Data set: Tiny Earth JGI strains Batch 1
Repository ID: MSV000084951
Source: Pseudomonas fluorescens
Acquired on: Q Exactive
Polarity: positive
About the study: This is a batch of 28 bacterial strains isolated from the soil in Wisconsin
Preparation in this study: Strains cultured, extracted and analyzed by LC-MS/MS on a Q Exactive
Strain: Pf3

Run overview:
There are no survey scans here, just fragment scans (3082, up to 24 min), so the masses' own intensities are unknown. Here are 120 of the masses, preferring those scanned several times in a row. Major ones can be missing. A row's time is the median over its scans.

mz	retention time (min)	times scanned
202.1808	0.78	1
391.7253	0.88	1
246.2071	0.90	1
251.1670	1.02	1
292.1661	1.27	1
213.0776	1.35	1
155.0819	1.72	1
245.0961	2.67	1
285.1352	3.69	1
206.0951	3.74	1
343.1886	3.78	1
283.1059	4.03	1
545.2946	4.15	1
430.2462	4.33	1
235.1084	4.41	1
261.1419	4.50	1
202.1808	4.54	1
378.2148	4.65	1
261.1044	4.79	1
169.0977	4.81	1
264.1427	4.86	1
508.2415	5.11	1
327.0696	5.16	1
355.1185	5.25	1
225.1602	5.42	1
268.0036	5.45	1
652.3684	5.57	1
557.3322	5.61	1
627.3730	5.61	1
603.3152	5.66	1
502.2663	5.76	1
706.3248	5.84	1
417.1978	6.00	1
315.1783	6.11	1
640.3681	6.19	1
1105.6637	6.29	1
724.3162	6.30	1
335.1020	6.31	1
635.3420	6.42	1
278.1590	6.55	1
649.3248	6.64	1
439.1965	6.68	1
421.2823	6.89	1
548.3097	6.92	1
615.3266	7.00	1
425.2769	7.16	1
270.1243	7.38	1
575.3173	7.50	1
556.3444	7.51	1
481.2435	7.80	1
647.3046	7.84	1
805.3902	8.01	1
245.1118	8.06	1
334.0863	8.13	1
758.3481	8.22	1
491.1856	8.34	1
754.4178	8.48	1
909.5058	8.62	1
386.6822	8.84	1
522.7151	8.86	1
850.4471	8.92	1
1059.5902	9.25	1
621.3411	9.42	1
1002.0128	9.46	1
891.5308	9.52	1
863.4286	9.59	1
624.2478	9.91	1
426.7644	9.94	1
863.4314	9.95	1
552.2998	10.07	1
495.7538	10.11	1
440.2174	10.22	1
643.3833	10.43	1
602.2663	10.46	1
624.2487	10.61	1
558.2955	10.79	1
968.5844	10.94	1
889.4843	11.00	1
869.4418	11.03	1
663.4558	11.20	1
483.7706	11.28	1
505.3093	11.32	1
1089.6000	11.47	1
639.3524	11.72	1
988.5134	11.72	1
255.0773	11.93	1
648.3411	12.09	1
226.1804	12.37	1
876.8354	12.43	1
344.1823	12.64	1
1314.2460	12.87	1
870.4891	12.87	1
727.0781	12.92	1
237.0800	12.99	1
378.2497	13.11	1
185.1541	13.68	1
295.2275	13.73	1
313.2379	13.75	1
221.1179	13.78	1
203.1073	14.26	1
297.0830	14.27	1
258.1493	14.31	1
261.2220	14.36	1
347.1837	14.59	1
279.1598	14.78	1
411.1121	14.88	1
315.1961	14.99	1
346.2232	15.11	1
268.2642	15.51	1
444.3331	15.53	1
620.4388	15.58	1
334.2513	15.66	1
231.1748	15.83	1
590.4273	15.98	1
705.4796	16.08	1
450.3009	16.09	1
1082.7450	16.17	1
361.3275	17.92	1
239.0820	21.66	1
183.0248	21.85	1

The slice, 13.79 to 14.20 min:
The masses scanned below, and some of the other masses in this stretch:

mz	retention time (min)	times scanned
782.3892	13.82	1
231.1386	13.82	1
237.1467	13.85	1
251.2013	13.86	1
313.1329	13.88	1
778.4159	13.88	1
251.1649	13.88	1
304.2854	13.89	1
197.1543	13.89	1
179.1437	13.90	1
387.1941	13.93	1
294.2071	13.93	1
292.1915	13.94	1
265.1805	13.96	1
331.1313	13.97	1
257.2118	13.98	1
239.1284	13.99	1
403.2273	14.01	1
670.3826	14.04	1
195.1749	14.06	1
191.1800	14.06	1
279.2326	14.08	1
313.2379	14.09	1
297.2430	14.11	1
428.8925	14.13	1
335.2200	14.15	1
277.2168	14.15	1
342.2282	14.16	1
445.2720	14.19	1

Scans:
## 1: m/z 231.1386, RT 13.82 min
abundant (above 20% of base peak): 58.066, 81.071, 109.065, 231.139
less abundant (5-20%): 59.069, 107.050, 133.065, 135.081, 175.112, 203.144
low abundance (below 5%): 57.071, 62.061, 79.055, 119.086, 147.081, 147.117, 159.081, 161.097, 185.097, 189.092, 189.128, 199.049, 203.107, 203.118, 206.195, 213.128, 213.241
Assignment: Ion formula C15H19O2+; adduct and structure open.
Assigned peaks:
81.071 C6H9+
107.050 C7H7O+
109.065 C7H9O+
119.086 C9H11+
133.065 C9H9O+ (loss of C6H10O)
135.081 C9H11O+ (loss of C6H8O)
147.081 C10H11O+ (loss of C5H8O)
147.117 C11H15+ (loss of C4H4O2)
161.097 C11H13O+ (loss of C4H6O)
175.112 C12H15O+ (loss of C3H4O)
189.092 C12H13O2+ (loss of C3H6)
189.128 C13H17O+ (loss of C2H2O)
203.107 C13H15O2+ (loss of C2H4)
203.144 C14H19O+ (loss of CO)
213.128 C15H17O+ (loss of H2O)
231.139 precursor

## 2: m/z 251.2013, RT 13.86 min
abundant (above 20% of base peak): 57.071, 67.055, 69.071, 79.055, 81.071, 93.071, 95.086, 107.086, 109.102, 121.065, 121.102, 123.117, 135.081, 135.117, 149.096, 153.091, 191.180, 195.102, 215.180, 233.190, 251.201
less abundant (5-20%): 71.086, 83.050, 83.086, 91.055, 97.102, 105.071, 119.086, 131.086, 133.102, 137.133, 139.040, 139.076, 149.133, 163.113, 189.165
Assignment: Ion formula C16H27O2+; adduct and structure open.
Assigned peaks:
57.071 C4H9+
67.055 C5H7+
69.071 C5H9+
71.086 C5H11+
79.055 C6H7+
81.071 C6H9+
83.050 C5H7O+
83.086 C6H11+
91.055 C7H7+
93.071 C7H9+
95.086 C7H11+
97.102 C7H13+
105.071 C8H9+
107.086 C8H11+
109.102 C8H13+
119.086 C9H11+
121.065 C8H9O+
121.102 C9H13+
123.117 C9H15+
131.086 C10H11+
133.102 C10H13+
135.081 C9H11O+
135.117 C10H15+
137.133 C10H17+
139.076 C8H11O2+
149.096 C10H13O+
149.133 C11H17+
153.091 C9H13O2+ (loss of C7H14)
163.113 C11H15O+ (loss of C5H12O)
189.165 C14H21+ (loss of C2H6O2)
191.180 C14H23+ (loss of C2H4O2)
215.180 C16H23+ (loss of 2 H2O)
233.190 C16H25O+ (loss of H2O)
251.201 precursor

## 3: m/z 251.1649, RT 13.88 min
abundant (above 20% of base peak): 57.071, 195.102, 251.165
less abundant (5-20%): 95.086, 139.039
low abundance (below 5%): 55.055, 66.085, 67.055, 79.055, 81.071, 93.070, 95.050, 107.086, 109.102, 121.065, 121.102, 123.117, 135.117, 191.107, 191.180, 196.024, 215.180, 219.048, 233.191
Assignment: Ion C15H23O3+, likely [M+H]+ of C15H22O3; structure open.
Chance of each structure for C15H22O3 [M+H]+:
3,5-Di-Tert-Butyl-4-Hydroxybenzoic Acid, CC(C)(C)c1cc(C(=O)O)cc(C(C)(C)C)c1O, p=0.15
something else, p=0.85
Assigned peaks:
57.071 C4H9+
95.086 C7H11+
107.086 C8H11+
109.102 C8H13+
139.039 C7H7O3+
195.102 C11H15O3+ (loss of C4H8)
251.165 precursor

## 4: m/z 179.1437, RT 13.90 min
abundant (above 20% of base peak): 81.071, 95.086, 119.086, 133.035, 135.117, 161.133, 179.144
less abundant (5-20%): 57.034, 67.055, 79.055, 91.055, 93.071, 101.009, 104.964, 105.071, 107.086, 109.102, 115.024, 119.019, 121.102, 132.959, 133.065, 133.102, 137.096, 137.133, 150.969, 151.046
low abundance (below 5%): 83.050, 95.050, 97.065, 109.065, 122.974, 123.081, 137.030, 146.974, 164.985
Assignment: Ion formula C12H19O+; adduct and structure open.
Assigned peaks:
57.034 C3H5O+
67.055 C5H7+
79.055 C6H7+
81.071 C6H9+ (loss of C6H10O)
83.050 C5H7O+ (loss of C7H12)
91.055 C7H7+ (loss of C5H12O)
93.071 C7H9+ (loss of C5H10O)
95.050 C6H7O+ (loss of C6H12)
95.086 C7H11+ (loss of C5H8O)
97.065 C6H9O+ (loss of C6H10)
105.071 C8H9+ (loss of C4H10O)
107.086 C8H11+ (loss of C4H8O)
109.065 C7H9O+ (loss of C5H10)
109.102 C8H13+ (loss of C4H6O)
119.086 C9H11+ (loss of C3H8O)
121.102 C9H13+ (loss of C3H6O)
123.081 C8H11O+ (loss of C4H8)
133.102 C10H13+ (loss of C2H6O)
135.117 C10H15+ (loss of C2H4O)
137.096 C9H13O+ (loss of C3H6)
137.133 C10H17+ (loss of C2H2O)
161.133 C12H17+ (loss of H2O)
179.144 precursor

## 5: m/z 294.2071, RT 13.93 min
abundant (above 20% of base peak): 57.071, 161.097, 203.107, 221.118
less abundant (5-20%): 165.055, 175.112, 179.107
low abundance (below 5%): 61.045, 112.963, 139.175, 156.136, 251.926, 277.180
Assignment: Ion formula C17H28NO3+; adduct and structure open. Likely class: Benzene and substituted derivatives.
Assigned peaks:
57.071 C4H9+
161.097 C11H13O+
165.055 C9H9O3+
175.112 C12H15O+
179.107 C11H15O2+
221.118 C13H17O3+ (loss of C4H11N)

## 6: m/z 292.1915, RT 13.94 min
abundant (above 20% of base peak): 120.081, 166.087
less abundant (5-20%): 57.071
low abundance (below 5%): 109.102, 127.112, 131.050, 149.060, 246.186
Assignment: [M+H]+, C17H25NO3, CCCCCCCC(=O)NC(Cc1ccccc1)C(=O)O, Phe-C8:0 [level 2].
Assigned peaks:
57.071 C4H9+ (*CCCC)
109.102 C8H13+
120.081 C8H10N+ phenylalanine immonium
127.112 C8H15O+ (*C(=O)CCCCCCC)
131.050 C9H7O+
149.060 C9H9O2+ (*C(Cc1ccccc1)C(=O)O)
166.087 C9H12NO2+ (*NC(Cc1ccccc1)C(=O)O)
246.186 C16H24NO+ (loss of CH2O2)

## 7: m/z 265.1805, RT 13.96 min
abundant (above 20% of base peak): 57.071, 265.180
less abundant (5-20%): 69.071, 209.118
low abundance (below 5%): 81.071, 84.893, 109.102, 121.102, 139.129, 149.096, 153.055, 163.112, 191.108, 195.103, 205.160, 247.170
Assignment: Ion C16H25O3+, likely [M+H]+ of C16H24O3; structure open.
Assigned peaks:
57.071 C4H9+
69.071 C5H9+
81.071 C6H9+
109.102 C8H13+
121.102 C9H13+
149.096 C10H13O+
153.055 C8H9O3+
163.112 C11H15O+
191.108 C12H15O2+ (loss of C4H10O)
205.160 C14H21O+ (loss of C2H4O2)
209.118 C12H17O3+ (loss of C4H8)
247.170 C16H23O2+ (loss of H2O)
265.180 precursor

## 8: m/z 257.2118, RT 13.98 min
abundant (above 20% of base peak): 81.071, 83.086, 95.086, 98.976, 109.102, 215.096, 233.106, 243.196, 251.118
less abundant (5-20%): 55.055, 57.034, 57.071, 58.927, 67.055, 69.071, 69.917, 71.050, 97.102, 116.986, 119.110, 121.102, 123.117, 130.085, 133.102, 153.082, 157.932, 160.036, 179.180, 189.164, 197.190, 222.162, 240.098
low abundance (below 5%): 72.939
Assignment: Ion formula C15H29O3+; adduct and structure open.
Assigned peaks:
55.055 C4H7+
57.034 C3H5O+
57.071 C4H9+
67.055 C5H7+
69.071 C5H9+
71.050 C4H7O+
81.071 C6H9+
83.086 C6H11+
95.086 C7H11+
97.102 C7H13+
109.102 C8H13+
121.102 C9H13+
123.117 C9H15+
133.102 C10H13+
179.180 C13H23+ (loss of C2H6O3)
189.164 C14H21+
197.190 C13H25O+ (loss of C2H4O2)
243.196 C14H27O3+ (loss of CH2)

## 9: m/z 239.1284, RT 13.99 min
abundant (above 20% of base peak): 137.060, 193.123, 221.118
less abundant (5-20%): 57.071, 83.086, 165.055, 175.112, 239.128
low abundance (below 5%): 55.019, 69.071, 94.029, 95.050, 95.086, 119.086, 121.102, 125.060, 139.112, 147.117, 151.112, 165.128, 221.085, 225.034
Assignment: Ion C13H19O4+, likely [M+H]+ of C13H18O4; structure open.
Assigned peaks:
57.071 C4H9+
83.086 C6H11+
137.060 C8H9O2+
151.112 C10H15O+ (loss of C3H4O3)
165.055 C9H9O3+ (loss of C4H10O)
165.128 C11H17O+ (loss of C2H2O3)
175.112 C12H15O+ (loss of CH2O2 + H2O)
193.123 C12H17O2+ (loss of CH2O2)
221.118 C13H17O3+ (loss of H2O)
239.128 precursor

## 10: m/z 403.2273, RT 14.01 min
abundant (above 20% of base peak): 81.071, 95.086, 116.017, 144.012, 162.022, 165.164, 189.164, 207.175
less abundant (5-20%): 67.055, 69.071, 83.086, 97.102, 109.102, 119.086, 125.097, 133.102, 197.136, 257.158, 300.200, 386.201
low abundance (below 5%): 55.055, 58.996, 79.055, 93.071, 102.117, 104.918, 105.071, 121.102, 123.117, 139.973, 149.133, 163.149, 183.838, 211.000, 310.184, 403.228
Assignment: Ion C19H35N2O5S+, likely [M+H]+ of C19H34N2O5S; structure open.
Assigned peaks:
67.055 C5H7+
69.071 C5H9+
79.055 C6H7+
81.071 C6H9+
83.086 C6H11+
95.086 C7H11+
97.102 C7H13+
109.102 C8H13+
116.017 C4H6NOS+
119.086 C9H11+
121.102 C9H13+
125.097 C8H13O+
133.102 C10H13+
144.012 C5H6NO2S+
162.022 C5H8NO3S+
163.149 C12H19+
165.164 C12H21+
189.164 C14H21+
197.136 C12H21S+
207.175 C14H23O+
257.158 C14H25O2S+
300.200 C16H30NO2S+
310.184 C17H28NO2S+ (loss of C2H7NO3)
386.201 C19H32NO5S+ (loss of NH3)
403.228 precursor

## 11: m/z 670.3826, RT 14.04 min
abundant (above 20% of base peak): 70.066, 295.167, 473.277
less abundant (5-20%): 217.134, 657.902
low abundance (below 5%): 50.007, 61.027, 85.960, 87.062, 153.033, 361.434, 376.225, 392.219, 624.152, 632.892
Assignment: Ion C35H52N5O8+, likely [M+H]+ of C35H51N5O8; structure open. Likely class: Polypeptides.
Assigned peaks:
70.066 C4H8N+
217.134 C13H17N2O+
295.167 C15H23N2O4+
376.225 C20H30N3O4+
392.219 C20H30N3O5+
473.277 C25H37N4O5+

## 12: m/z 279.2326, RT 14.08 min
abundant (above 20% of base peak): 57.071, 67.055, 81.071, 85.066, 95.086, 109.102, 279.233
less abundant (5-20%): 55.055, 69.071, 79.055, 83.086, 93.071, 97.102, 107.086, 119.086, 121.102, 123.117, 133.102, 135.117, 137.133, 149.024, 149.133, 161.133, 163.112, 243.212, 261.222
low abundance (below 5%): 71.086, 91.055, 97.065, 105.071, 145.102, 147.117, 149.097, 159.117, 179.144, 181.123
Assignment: Ion formula C18H31O2+; adduct and structure open.
Assigned peaks:
55.055 C4H7+
57.071 C4H9+
67.055 C5H7+
69.071 C5H9+
71.086 C5H11+
79.055 C6H7+
81.071 C6H9+
83.086 C6H11+
85.066 C5H9O+
91.055 C7H7+
93.071 C7H9+
95.086 C7H11+
97.065 C6H9O+
97.102 C7H13+
105.071 C8H9+
107.086 C8H11+
109.102 C8H13+
119.086 C9H11+
121.102 C9H13+
123.117 C9H15+
133.102 C10H13+
135.117 C10H15+
137.133 C10H17+
145.102 C11H13+
147.117 C11H15+
149.097 C10H13O+
149.133 C11H17+
161.133 C12H17+
163.112 C11H15O+
179.144 C12H19O+
181.123 C11H17O2+ (loss of C7H14)
243.212 C18H27+ (loss of 2 H2O)
261.222 C18H29O+ (loss of H2O)
279.233 precursor

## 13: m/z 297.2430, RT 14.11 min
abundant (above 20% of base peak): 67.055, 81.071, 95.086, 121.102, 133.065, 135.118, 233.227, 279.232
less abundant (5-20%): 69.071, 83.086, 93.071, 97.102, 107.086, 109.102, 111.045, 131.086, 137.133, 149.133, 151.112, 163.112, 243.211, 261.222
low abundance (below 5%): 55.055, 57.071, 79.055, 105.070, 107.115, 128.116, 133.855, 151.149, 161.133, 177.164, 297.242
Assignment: Ion formula C18H33O3+; adduct and structure open. This ion alone may not settle the call.
Assigned peaks:
57.071 C4H9+
67.055 C5H7+
69.071 C5H9+
79.055 C6H7+
81.071 C6H9+
83.086 C6H11+
93.071 C7H9+
95.086 C7H11+
97.102 C7H13+
105.070 C8H9+
107.086 C8H11+
109.102 C8H13+
111.045 C6H7O2+
121.102 C9H13+
131.086 C10H11+
133.065 C9H9O+
135.118 C10H15+
137.133 C10H17+
149.133 C11H17+
151.112 C10H15O+
151.149 C11H19+
163.112 C11H15O+
233.227 C17H29+ (loss of CH2O2 + H2O)
243.211 C18H27+ (loss of 3 H2O)
261.222 C18H29O+ (loss of 2 H2O)
279.232 C18H31O2+ (loss of H2O)
297.242 precursor

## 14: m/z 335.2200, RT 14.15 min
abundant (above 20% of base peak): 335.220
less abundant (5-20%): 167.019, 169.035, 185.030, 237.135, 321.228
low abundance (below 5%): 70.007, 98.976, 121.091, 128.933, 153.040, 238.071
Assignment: Best ion formula, uncertain: C18H32NaO4+. This ion alone may not settle the call.

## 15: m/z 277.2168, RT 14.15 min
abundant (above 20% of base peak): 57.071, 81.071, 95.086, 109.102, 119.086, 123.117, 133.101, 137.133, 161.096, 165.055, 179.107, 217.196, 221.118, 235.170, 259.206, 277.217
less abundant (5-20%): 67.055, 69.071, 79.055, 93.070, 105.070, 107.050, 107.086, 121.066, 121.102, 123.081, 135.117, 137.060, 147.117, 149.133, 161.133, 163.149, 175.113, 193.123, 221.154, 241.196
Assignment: Ion formula C18H29O2+; adduct and structure open.
Assigned peaks:
57.071 C4H9+
67.055 C5H7+
69.071 C5H9+
79.055 C6H7+
81.071 C6H9+
93.070 C7H9+
95.086 C7H11+
105.070 C8H9+
107.050 C7H7O+
107.086 C8H11+
109.102 C8H13+
119.086 C9H11+
121.066 C8H9O+
121.102 C9H13+
123.081 C8H11O+
123.117 C9H15+
133.101 C10H13+
135.117 C10H15+
137.060 C8H9O2+
137.133 C10H17+
147.117 C11H15+
149.133 C11H17+
161.096 C11H13O+
161.133 C12H17+
163.149 C12H19+
175.113 C12H15O+
179.107 C11H15O2+ (loss of C7H14)
193.123 C12H17O2+ (loss of C6H12)
217.196 C16H25+ (loss of C2H4O2)
221.154 C14H21O2+ (loss of C4H8)
235.170 C15H23O2+ (loss of C3H6)
241.196 C18H25+ (loss of 2 H2O)
259.206 C18H27O+ (loss of H2O)
277.217 precursor

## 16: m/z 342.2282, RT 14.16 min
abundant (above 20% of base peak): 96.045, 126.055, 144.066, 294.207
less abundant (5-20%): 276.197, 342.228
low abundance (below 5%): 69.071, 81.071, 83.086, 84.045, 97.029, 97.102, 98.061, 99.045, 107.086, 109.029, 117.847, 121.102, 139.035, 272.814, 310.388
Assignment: Ion formula C18H32NO5+; adduct and structure open.
Assigned peaks:
96.045 C5H6NO+
98.061 C5H8NO+
99.045 C5H7O2+
126.055 C6H8NO2+
144.066 C6H10NO3+
276.197 C17H26NO2+
294.207 C17H28NO3+ (loss of CH4O2)
342.228 precursor

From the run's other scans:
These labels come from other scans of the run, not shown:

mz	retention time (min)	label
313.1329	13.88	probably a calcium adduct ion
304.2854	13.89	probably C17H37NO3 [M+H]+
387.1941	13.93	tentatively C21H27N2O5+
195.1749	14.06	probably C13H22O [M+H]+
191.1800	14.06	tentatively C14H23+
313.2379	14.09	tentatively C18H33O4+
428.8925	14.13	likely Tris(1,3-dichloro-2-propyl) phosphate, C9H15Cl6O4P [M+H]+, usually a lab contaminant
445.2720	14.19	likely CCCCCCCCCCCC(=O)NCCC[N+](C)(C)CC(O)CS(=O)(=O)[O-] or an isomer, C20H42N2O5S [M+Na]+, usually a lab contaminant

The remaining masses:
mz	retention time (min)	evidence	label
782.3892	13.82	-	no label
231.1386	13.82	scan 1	C15H19O2+
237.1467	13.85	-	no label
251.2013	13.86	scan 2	C16H27O2+
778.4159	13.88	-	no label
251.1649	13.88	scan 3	probably C15H22O3 [M+H]+
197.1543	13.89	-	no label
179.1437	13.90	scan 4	C12H19O+
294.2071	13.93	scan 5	C17H28NO3+
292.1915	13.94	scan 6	putatively Phe-C8:0, C17H25NO3 [M+H]+
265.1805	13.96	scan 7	probably C16H24O3 [M+H]+
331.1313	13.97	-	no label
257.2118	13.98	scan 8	C15H29O3+
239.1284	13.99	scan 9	probably C13H18O4 [M+H]+
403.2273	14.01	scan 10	probably C19H34N2O5S [M+H]+
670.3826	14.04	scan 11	probably C35H51N5O8 [M+H]+
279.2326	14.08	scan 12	C18H31O2+
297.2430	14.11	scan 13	probably C18H33O3+
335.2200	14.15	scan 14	tentatively C18H32NaO4+
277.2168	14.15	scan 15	C18H29O2+
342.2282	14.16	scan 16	C18H32NO5+